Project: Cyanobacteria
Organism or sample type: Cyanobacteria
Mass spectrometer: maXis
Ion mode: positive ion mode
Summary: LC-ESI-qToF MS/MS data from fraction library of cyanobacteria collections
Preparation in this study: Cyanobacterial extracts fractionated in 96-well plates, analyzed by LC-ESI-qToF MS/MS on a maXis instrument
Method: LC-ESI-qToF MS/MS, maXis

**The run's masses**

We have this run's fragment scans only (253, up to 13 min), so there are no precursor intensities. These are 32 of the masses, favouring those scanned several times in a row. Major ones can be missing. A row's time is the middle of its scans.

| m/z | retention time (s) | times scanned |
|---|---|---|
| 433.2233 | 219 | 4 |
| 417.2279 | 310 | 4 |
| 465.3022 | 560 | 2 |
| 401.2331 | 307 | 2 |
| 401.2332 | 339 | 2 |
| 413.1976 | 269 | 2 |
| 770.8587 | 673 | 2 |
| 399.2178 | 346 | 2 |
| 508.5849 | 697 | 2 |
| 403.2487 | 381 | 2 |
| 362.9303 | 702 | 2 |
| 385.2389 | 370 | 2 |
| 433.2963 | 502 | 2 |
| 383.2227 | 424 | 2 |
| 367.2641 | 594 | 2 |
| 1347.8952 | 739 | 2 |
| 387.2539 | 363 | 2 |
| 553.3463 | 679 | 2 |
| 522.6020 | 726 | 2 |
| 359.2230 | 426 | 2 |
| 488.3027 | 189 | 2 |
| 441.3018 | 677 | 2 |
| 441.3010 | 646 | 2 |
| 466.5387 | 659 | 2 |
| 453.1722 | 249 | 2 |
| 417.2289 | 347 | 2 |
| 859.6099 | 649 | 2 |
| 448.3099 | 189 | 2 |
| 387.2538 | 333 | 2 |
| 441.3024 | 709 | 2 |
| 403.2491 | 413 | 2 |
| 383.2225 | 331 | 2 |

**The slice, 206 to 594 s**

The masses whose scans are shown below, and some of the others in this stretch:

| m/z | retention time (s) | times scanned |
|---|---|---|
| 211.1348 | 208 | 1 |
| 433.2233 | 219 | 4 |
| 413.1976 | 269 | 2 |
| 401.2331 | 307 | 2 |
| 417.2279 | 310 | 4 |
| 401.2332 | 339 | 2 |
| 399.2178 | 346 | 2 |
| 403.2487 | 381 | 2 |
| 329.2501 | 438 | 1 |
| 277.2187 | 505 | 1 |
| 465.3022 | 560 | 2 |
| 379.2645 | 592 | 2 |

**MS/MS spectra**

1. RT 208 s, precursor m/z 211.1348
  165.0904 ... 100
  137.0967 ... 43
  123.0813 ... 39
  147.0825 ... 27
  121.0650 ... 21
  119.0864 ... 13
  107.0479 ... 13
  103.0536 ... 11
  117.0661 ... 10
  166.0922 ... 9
Tentative composition C12H19O3+. Estimated probability 0.83.
Assigned peaks: m/z 165.0904 C10H13O2+ (loss of C2H6O); m/z 137.0967 C9H13O+ (loss of C3H6O2); m/z 123.0813 C8H11O+ (loss of C4H8O2); m/z 121.0650 C8H9O+ (loss of C4H10O2); m/z 119.0864 C9H11+ (loss of C3H8O3); m/z 107.0479 C7H7O+; m/z 103.0536 C8H7+

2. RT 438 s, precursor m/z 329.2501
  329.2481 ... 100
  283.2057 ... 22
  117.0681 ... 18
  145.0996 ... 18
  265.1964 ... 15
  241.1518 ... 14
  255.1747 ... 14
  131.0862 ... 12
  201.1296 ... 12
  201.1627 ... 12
Tentative composition C22H33O2+. Estimated probability 0.59.
Assigned peaks: m/z 329.2481 precursor; m/z 283.2057 C20H27O+ (loss of C2H6O); m/z 265.1964 C20H25+; m/z 255.1747 C18H23O+ (loss of C4H10O); m/z 201.1627 C15H21+; m/z 201.1296 C14H17O+; m/z 145.0996 C11H13+; m/z 131.0862 C10H11+; m/z 117.0681 C9H9+

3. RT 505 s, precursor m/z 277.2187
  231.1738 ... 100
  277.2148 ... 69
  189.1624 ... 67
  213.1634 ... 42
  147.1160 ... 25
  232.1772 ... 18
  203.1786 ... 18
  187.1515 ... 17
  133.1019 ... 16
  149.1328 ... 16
Tentative composition C18H29O2+. Estimated probability 0.59.
Assigned peaks: m/z 277.2148 precursor; m/z 231.1738 C16H23O+ (loss of C2H6O); m/z 213.1634 C16H21+; m/z 203.1786 C15H23+ (loss of C3H6O2); m/z 189.1624 C14H21+ (loss of C4H8O2); m/z 149.1328 C11H17+; m/z 147.1160 C11H15+; m/z 133.1019 C10H13+

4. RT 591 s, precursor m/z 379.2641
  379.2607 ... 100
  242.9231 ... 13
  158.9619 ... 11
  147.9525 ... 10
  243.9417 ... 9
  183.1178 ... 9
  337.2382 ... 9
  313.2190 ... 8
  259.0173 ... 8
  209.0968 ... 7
Tentative composition C24H36NaO2+. Another ion of the same compound would help confirm this.

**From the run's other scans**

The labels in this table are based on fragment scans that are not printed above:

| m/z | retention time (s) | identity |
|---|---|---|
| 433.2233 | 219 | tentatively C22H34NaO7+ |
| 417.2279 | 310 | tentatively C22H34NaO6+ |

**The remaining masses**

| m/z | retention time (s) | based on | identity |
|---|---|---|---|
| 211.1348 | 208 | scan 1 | tentatively C12H19O3+ |
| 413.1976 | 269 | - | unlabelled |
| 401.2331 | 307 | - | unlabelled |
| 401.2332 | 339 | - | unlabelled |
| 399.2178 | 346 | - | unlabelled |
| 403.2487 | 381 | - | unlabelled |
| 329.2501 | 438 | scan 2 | tentatively C22H33O2+ |
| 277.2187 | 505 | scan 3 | tentatively C18H29O2+ |
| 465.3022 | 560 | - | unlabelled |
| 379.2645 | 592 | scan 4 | tentatively C24H36NaO2+ |